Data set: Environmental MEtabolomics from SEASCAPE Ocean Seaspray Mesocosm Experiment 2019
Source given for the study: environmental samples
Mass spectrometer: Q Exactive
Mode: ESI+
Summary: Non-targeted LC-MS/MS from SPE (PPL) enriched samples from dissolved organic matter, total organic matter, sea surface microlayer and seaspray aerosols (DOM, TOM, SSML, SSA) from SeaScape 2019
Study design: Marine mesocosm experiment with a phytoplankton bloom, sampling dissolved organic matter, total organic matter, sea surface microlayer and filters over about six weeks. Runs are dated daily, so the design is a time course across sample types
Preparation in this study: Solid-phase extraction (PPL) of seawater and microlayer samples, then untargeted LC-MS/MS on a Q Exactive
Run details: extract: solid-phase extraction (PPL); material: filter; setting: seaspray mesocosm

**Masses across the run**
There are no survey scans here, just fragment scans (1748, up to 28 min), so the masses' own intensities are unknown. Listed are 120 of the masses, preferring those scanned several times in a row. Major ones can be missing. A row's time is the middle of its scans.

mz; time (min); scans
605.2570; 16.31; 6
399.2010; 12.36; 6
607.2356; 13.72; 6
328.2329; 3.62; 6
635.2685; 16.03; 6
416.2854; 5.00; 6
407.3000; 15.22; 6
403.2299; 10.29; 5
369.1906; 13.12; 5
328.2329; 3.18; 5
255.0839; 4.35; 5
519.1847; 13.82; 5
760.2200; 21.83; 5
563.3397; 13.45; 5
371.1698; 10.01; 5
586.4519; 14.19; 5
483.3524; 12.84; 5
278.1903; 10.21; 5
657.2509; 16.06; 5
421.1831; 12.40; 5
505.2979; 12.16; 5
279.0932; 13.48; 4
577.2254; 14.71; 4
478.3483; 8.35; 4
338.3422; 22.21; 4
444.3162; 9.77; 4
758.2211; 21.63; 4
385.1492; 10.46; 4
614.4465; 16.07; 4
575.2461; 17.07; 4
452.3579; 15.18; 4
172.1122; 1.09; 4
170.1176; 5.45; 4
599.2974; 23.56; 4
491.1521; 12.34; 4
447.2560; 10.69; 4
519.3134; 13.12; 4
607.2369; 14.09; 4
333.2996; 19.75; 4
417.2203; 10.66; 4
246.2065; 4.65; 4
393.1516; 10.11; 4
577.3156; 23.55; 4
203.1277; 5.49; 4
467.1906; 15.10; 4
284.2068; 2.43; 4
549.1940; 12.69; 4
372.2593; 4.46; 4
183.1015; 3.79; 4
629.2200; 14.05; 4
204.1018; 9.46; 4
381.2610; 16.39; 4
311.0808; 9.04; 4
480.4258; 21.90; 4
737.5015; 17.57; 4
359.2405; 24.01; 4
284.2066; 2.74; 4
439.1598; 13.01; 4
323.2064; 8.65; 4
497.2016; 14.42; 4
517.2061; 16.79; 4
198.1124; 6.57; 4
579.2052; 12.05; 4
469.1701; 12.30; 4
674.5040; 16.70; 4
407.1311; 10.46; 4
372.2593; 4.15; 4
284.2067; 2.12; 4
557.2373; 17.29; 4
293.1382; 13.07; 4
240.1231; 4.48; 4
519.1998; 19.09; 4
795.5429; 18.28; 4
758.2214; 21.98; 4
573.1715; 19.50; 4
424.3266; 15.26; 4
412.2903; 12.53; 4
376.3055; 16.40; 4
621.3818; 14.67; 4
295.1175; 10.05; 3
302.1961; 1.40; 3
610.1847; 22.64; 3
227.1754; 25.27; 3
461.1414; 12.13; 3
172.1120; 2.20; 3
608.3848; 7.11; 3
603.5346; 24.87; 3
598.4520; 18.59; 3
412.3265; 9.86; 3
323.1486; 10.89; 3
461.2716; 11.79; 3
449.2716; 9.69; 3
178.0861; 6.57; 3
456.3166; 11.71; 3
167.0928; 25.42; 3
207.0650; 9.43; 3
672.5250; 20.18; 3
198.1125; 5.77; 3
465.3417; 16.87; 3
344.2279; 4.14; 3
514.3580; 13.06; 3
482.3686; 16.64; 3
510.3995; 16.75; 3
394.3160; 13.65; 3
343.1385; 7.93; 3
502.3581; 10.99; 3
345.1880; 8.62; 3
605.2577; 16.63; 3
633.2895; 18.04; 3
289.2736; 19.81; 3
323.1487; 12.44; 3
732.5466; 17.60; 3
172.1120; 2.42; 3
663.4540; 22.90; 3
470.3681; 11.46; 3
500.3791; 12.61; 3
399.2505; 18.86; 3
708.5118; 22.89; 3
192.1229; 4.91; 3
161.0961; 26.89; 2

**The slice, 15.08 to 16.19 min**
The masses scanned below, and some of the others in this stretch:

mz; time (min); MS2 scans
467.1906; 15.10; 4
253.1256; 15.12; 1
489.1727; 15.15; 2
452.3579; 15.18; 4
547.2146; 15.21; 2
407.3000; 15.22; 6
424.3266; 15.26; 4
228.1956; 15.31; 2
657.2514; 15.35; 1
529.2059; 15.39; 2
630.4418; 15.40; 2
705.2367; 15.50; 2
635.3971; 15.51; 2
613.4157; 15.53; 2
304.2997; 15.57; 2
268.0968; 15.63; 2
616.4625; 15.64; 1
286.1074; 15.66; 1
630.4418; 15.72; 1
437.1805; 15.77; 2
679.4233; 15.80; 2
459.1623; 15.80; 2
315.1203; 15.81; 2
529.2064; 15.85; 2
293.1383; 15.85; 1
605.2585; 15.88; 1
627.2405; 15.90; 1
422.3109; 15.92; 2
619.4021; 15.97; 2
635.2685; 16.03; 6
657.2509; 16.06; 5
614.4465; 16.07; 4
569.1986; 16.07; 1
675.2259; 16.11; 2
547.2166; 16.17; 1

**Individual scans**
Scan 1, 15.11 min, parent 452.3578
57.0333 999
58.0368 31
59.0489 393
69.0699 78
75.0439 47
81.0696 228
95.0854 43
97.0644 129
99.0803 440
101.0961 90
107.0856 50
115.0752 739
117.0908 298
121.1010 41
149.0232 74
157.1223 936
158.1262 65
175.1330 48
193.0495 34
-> Fragments: 157.1223 C9H17O2+, 57.0333 C3H5O+. C23H50NO7+; most likely C23H46O7 as [M+NH4]+. No structure assigned. Class: Organooxygen compounds.

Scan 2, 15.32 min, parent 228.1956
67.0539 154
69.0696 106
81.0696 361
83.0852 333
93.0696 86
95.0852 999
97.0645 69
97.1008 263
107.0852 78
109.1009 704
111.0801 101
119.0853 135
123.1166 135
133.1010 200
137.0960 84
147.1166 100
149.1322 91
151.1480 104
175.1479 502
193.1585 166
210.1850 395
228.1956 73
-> Assigned product ions: 210.1850 C13H24NO+, 175.1479 C13H19+, 109.1009 C8H13+, 95.0852 C7H11+. The ion is C13H26NO2+. Class: Fatty Acyls.

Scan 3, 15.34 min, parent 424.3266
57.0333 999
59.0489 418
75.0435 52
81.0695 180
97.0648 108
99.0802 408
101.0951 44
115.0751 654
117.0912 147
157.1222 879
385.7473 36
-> Assigned product ions: 157.1222 C9H17O2+, 115.0751 C6H11O2+, 57.0333 C3H5O+. [M+NH4]+ of C21H42O7; best candidate, uncertain: C=CCOCC(C)OCC(C)OCC(C)OCC(C)OCC(C)OCC(C)O. Class: Organooxygen compounds.
Structure candidates for C21H42O7 [M+NH4]+, most likely first:
  C=CCOCC(C)OCC(C)OCC(C)OCC(C)OCC(C)OCC(C)O (0.62)
  C=CCOC(C)COC(C)COC(C)COC(C)COC(C)COC(C)CO (in silico) (0.03)
  something else (0.35)

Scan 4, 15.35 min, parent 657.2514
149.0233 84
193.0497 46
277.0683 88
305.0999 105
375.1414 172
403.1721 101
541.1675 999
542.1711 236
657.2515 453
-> Assigned ions: 541.1675 C26H30NaO11+, 403.1721 C20H28NaO7+, 375.1414 C18H24NaO7+, 305.0999 C14H18NaO6+. C32H42NaO13+; most likely C32H42O13 as [M+Na]+. No structure assigned.

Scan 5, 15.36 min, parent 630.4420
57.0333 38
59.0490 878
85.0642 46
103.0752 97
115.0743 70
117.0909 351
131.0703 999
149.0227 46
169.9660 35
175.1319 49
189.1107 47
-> C30H64NO12+; most likely C30H60O12 as [M+NH4]+. No structure assigned.
Structure candidates for C30H60O12 [M+NH4]+, most likely first:
  CC(O)COC(C)COC(C)COC(C)COC(C)COC(C)COC(C)COC(C)COC(C)COC(C)C(=O)O (in silico) (0.11)
  CC(O)COC(C)COC(C)COC(C)COC(C)COC(C)COC(C)COC(C)COC(C)COCCC(=O)O (0.04)
  something else (0.85)

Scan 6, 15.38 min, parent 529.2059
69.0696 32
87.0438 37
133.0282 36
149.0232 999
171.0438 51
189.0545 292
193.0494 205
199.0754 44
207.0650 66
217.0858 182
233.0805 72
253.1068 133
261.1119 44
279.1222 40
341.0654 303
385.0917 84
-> Fragments: 341.0654 C18H13O7+, 149.0232 C8H5O3+. Tentative composition C28H33O10+.

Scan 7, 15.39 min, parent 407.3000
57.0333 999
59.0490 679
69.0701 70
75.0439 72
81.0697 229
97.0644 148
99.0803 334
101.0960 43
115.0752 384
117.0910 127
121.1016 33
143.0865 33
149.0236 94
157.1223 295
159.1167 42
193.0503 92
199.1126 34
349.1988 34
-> Comes out with scan 3, and the two masses fit one molecule, C21H42O7, as [M+NH4]+ there and [M+H]+ here. Fragments: 115.0752 C6H11O2+, 59.0490 C3H7O+, 57.0333 C3H5O+. [M+H]+ of C21H42O7; best candidate, uncertain: C=CCOCC(C)OCC(C)OCC(C)OCC(C)OCC(C)OCC(C)O. Class: Organooxygen compounds.
Structure candidates for C21H42O7 [M+H]+, most likely first:
  C=CCOCC(C)OCC(C)OCC(C)OCC(C)OCC(C)OCC(C)O (0.54)
  something else (0.46)

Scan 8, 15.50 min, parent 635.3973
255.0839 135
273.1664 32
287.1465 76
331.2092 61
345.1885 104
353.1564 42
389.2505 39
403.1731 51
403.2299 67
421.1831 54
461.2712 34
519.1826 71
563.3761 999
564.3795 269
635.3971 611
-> C30H60NaO12+; most likely C30H60O12 as [M+Na]+. No structure assigned. A better scan would help confirm this.

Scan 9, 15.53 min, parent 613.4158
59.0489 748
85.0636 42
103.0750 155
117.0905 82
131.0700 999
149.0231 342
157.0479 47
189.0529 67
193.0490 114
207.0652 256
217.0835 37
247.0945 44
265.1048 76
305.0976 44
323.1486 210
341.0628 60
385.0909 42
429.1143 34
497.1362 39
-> Comes out with scan 8, and the two masses fit one molecule, C30H60O12, as [M+Na]+ there and [M+H]+ here. The ion is then C30H61O12+.

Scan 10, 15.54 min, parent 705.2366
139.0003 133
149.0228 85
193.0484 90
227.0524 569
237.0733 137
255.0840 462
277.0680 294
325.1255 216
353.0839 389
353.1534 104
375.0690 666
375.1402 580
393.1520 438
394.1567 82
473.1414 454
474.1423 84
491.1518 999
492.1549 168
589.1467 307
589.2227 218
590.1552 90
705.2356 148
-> Assigned product ions: 491.1518 C22H28NaO11+, 375.1402 C18H24NaO7+, 375.0690 C16H16NaO9+, 227.0524 C8H12NaO6+. C32H42NaO16+; most likely C32H42O16 as [M+Na]+. No structure assigned.

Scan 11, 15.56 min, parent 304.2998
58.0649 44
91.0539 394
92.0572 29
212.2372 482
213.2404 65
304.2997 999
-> Assigned ions: 212.2372 C14H30N+, 91.0539 C7H7+. Benzododecinium, CCCCCCCCCCCC[N+](C)(C)Cc1ccccc1 or a close isomer (C21H38N, [M]+). Class: Benzene and substituted derivatives.

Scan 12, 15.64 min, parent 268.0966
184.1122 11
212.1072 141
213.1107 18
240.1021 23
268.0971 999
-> Fragment formulas: 240.1021 C15H14NO2+, 212.1072 C14H14NO+. The ion is C16H14NO3+. Class: Coumarins and derivatives.

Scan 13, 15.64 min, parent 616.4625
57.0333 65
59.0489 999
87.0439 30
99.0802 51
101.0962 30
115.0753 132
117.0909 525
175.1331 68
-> Assigned ions: 117.0909 C6H13O2+, 115.0753 C6H11O2+, 59.0489 C3H7O+. [M+NH4]+ of C30H62O11, probably PPG (10), CC(O)COC(C)COC(C)COC(C)COC(C)COC(C)COC(C)COC(C)COC(C)COC(C)CO.
Structure candidates for C30H62O11 [M+NH4]+, most likely first:
  PPG (10), CC(O)COC(C)COC(C)COC(C)COC(C)COC(C)COC(C)COC(C)COC(C)COC(C)CO (0.81)
  CC(O)COC(C)COC(C)COC(C)COC(C)COCC(C)OCC(C)OCC(C)OCC(C)OCC(C)O (0.06)
  something else (0.13)

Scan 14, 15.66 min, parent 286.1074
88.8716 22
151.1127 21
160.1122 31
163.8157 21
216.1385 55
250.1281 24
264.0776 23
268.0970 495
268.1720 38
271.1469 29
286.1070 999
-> Neutral losses: H2O to 268.0970. C16H16NO4+; most likely C16H15NO4 as [M+H]+. No structure assigned. A better scan would help confirm this.
Structure candidates for C16H15NO4 [M+H]+, most likely first:
  Coumarin 343, O=C(O)c1cc2cc3c4c(c2oc1=O)CCCN4CCC3 (0.40)
  something else (0.60)

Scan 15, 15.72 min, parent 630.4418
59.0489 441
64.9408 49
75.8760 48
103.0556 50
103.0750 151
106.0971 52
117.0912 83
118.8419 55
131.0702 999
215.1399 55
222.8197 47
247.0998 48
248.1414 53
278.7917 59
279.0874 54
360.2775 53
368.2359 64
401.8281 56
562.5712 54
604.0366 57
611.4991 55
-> Small ions: 131.0702 C6H11O3+, 117.0912 C6H13O2+, 106.0971 C3H12N3O+, 103.0750 C5H11O2+, 59.0489 C3H7O+.

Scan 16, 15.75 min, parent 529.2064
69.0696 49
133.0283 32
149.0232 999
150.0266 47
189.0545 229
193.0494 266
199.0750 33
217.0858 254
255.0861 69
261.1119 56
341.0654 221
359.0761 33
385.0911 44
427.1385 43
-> Fragment formulas: 341.0654 C18H13O7+, 255.0861 C12H15O6+, 217.0858 C13H13O3+, 193.0494 C10H9O4+, 189.0545 C11H9O3+, 149.0232 C8H5O3+. Tentative composition C28H33O10+.

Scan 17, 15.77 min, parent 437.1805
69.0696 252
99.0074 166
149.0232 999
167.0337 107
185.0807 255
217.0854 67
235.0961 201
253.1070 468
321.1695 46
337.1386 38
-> Assigned product ions: 253.1070 C13H17O5+, 149.0232 C8H5O3+. The ion is C22H29O9+.
Structure candidates for C22H28O9 [M+H]+, most likely first:
  CC(C)(CO)COC(=O)c1ccc(C(=O)OCC(C)(C)COC(=O)C=CC(=O)O)cc1 (in silico) (0.13)
  something else (0.87)

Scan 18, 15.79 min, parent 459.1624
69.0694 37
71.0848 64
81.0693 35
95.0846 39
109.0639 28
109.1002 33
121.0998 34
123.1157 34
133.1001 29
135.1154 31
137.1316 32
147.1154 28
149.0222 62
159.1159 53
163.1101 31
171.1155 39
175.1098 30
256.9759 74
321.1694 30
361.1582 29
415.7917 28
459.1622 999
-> Peaks explained: 159.1159 C12H15+, 149.0222 C8H5O3+, 95.0846 C7H11+, 71.0848 C5H11+. Tentative composition C22H28NaO9+.

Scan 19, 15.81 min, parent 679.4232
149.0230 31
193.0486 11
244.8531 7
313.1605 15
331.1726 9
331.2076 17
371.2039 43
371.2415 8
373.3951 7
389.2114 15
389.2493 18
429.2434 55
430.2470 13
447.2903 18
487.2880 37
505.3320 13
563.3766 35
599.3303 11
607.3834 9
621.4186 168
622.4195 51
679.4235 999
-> Fragments: 487.2880 C23H44NaO9+, 371.2039 C17H32NaO7+. Tentative composition C32H64NaO13+.
Structure candidates for C32H64O13 [M+Na]+, most likely first:
  CC(O)COC(C)COC(C)COC(C)COC(C)COC(C)COC(C)COC(C)COC(C)COC(C)COCC(=O)O (in silico) (0.14)
  something else (0.86)

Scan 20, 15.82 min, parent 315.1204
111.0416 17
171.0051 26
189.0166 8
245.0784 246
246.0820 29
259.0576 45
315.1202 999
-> Fragments: 259.0576 C12H12NaO5+, 245.0784 C12H14NaO4+, 111.0416 C4H8NaO2+. C16H20NaO5+; most likely C16H20O5 as [M+Na]+. No structure assigned.
Structure candidates for C16H20O5 [M+Na]+, most likely first:
  CCCCOC(=O)c1ccccc1C(=O)OCC1(C)CO1 (in silico) (0.08)
  2-O-butanoyl 1-O-butyl benzene-1,2-dicarboxylate, CCCCOC(=O)c1ccccc1C(=O)OC(=O)CCC (0.07)
  something else (0.85)

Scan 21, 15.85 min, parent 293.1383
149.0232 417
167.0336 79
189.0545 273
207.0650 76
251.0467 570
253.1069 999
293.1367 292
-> Appears at about the same time as scan 20, and the two masses fit one molecule, C16H20O5, as [M+Na]+ there and [M+H]+ here. That would make the ion C16H21O5+.

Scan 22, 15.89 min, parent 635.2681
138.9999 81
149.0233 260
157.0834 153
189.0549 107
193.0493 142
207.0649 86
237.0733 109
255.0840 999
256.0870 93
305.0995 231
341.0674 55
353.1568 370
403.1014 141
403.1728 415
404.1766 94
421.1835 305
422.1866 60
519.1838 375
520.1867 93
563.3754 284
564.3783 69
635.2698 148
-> Assigned product ions: 403.1728 C20H28NaO7+, 255.0840 C10H16NaO6+. Tentative composition C30H44NaO13+.

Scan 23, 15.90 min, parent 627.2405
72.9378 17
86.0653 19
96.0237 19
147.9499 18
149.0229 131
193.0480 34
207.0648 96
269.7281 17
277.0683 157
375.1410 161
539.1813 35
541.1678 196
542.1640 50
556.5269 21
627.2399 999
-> Peaks explained: 375.1410 C18H24NaO7+, 277.0683 C12H14NaO6+. C31H40NaO12+; most likely C31H40O12 as [M+Na]+. No structure assigned.

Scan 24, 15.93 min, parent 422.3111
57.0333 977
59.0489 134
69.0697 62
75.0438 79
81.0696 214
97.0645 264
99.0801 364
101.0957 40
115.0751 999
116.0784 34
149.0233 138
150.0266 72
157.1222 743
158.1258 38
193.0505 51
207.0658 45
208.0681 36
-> Fragment formulas: 157.1222 C9H17O2+, 115.0751 C6H11O2+, 99.0801 C6H11O+, 97.0645 C6H9O+, 81.0696 C6H9+, 57.0333 C3H5O+. C21H44NO7+; most likely C21H40O7 as [M+NH4]+. No structure assigned.

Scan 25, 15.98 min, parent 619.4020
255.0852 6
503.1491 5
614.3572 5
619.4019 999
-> The ion is C30H60NaO11+. Another ion of the same compound would help confirm this.

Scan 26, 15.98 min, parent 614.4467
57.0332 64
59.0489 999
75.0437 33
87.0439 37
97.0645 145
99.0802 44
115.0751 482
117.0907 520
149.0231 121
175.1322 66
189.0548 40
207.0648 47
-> Fragment formulas: 175.1322 C9H19O3+, 149.0231 C8H5O3+, 117.0907 C6H13O2+, 115.0751 C6H11O2+, 97.0645 C6H9O+, 59.0489 C3H7O+. C30H64NO11+; most likely C30H60O11 as [M+NH4]+. No structure assigned. Class: Organooxygen compounds.
Structure candidates for C30H60O11 [M+NH4]+, most likely first:
  CC(O)COC(C)COC(C)COC(C)COC(C)COC(C)COC(C)COC(C)COC(C)COCC1CO1 (in silico) (0.16)
  CC(CO)OCC(C)OCC(C)OCC(C)OCC(C)OCC(C)OCC(C)OCC(C)OCC(C)OCC1CO1 (in silico) (0.06)
  something else (0.78)

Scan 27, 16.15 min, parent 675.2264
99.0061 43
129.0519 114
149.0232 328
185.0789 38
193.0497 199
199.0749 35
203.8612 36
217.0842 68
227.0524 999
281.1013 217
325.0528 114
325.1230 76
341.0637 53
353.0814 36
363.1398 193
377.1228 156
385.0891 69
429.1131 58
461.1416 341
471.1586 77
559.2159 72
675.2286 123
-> Tentative composition C31H40NaO15+. A better scan would help confirm this.

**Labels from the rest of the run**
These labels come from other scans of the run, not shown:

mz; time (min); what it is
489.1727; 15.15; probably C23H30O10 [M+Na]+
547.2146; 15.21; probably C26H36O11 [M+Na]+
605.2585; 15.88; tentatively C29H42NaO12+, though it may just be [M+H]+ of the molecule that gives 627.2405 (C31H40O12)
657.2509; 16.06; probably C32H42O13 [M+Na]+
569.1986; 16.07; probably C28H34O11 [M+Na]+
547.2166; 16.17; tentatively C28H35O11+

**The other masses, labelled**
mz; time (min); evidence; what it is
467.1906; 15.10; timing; probably [M+H]+ of the molecule that gives 489.1727 (C23H30O10)
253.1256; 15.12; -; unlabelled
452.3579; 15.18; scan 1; probably C23H46O7 [M+NH4]+
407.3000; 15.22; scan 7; tentatively C=CCOCC(C)OCC(C)OCC(C)OCC(C)OCC(C)OCC(C)O, C21H42O7 [M+H]+, usually a lab contaminant
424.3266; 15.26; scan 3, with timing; probably [M+NH4]+ of the molecule that gives 407.3000 (tentatively C=CCOCC(C)OCC(C)OCC(C)OCC(C)OCC(C)OCC(C)O), usually a lab contaminant
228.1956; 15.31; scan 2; C13H26NO2+
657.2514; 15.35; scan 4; probably C32H42O13 [M+Na]+
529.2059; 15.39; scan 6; tentatively C28H33O10+
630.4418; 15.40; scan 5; probably C30H60O12 [M+NH4]+
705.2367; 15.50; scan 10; probably C32H42O16 [M+Na]+
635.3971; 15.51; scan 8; probably C30H60O12 [M+Na]+
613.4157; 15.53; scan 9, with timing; probably [M+H]+ of the molecule that gives 635.3971 (C30H60O12)
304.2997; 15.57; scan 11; Benzododecinium or an isomer, C21H38N [M]+, usually a lab contaminant
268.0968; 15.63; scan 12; C16H14NO3+
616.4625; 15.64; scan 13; likely PPG (10), C30H62O11 [M+NH4]+, usually a lab contaminant
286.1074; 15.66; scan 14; probably C16H15NO4 [M+H]+
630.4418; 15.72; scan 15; unlabelled
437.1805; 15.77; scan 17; C22H29O9+
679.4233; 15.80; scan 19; tentatively C32H64NaO13+
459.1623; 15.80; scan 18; tentatively C22H28NaO9+
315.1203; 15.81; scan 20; probably C16H20O5 [M+Na]+
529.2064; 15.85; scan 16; tentatively C28H33O10+
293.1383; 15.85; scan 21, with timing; probably [M+H]+ of the molecule that gives 315.1203 (C16H20O5)
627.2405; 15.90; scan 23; probably C31H40O12 [M+Na]+
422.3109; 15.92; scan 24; probably C21H40O7 [M+NH4]+
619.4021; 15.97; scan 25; probably C30H60NaO11+
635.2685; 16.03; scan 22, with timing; tentatively C30H44NaO13+, though it may just be [M+H]+ of the molecule that gives 657.2509 (C32H42O13)
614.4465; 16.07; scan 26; probably C30H60O11 [M+NH4]+
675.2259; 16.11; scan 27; tentatively C31H40NaO15+

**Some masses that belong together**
- At 15.15 min, 2 masses probably come from one molecule, C23H30O10: 489.1727 [M+Na]+ and 467.1906 [M+H]+.
- At 15.22 min, 2 masses probably come from one molecule, tentatively C=CCOCC(C)OCC(C)OCC(C)OCC(C)OCC(C)OCC(C)O (C21H42O7), usually a lab contaminant: 407.3000 [M+H]+ and 424.3266 [M+NH4]+.
- At 15.51 min, 2 masses probably come from one molecule, C30H60O12: 635.3971 [M+Na]+ and 613.4157 [M+H]+.
- At 15.81 min, 2 masses probably come from one molecule, C16H20O5: 315.1203 [M+Na]+ and 293.1383 [M+H]+.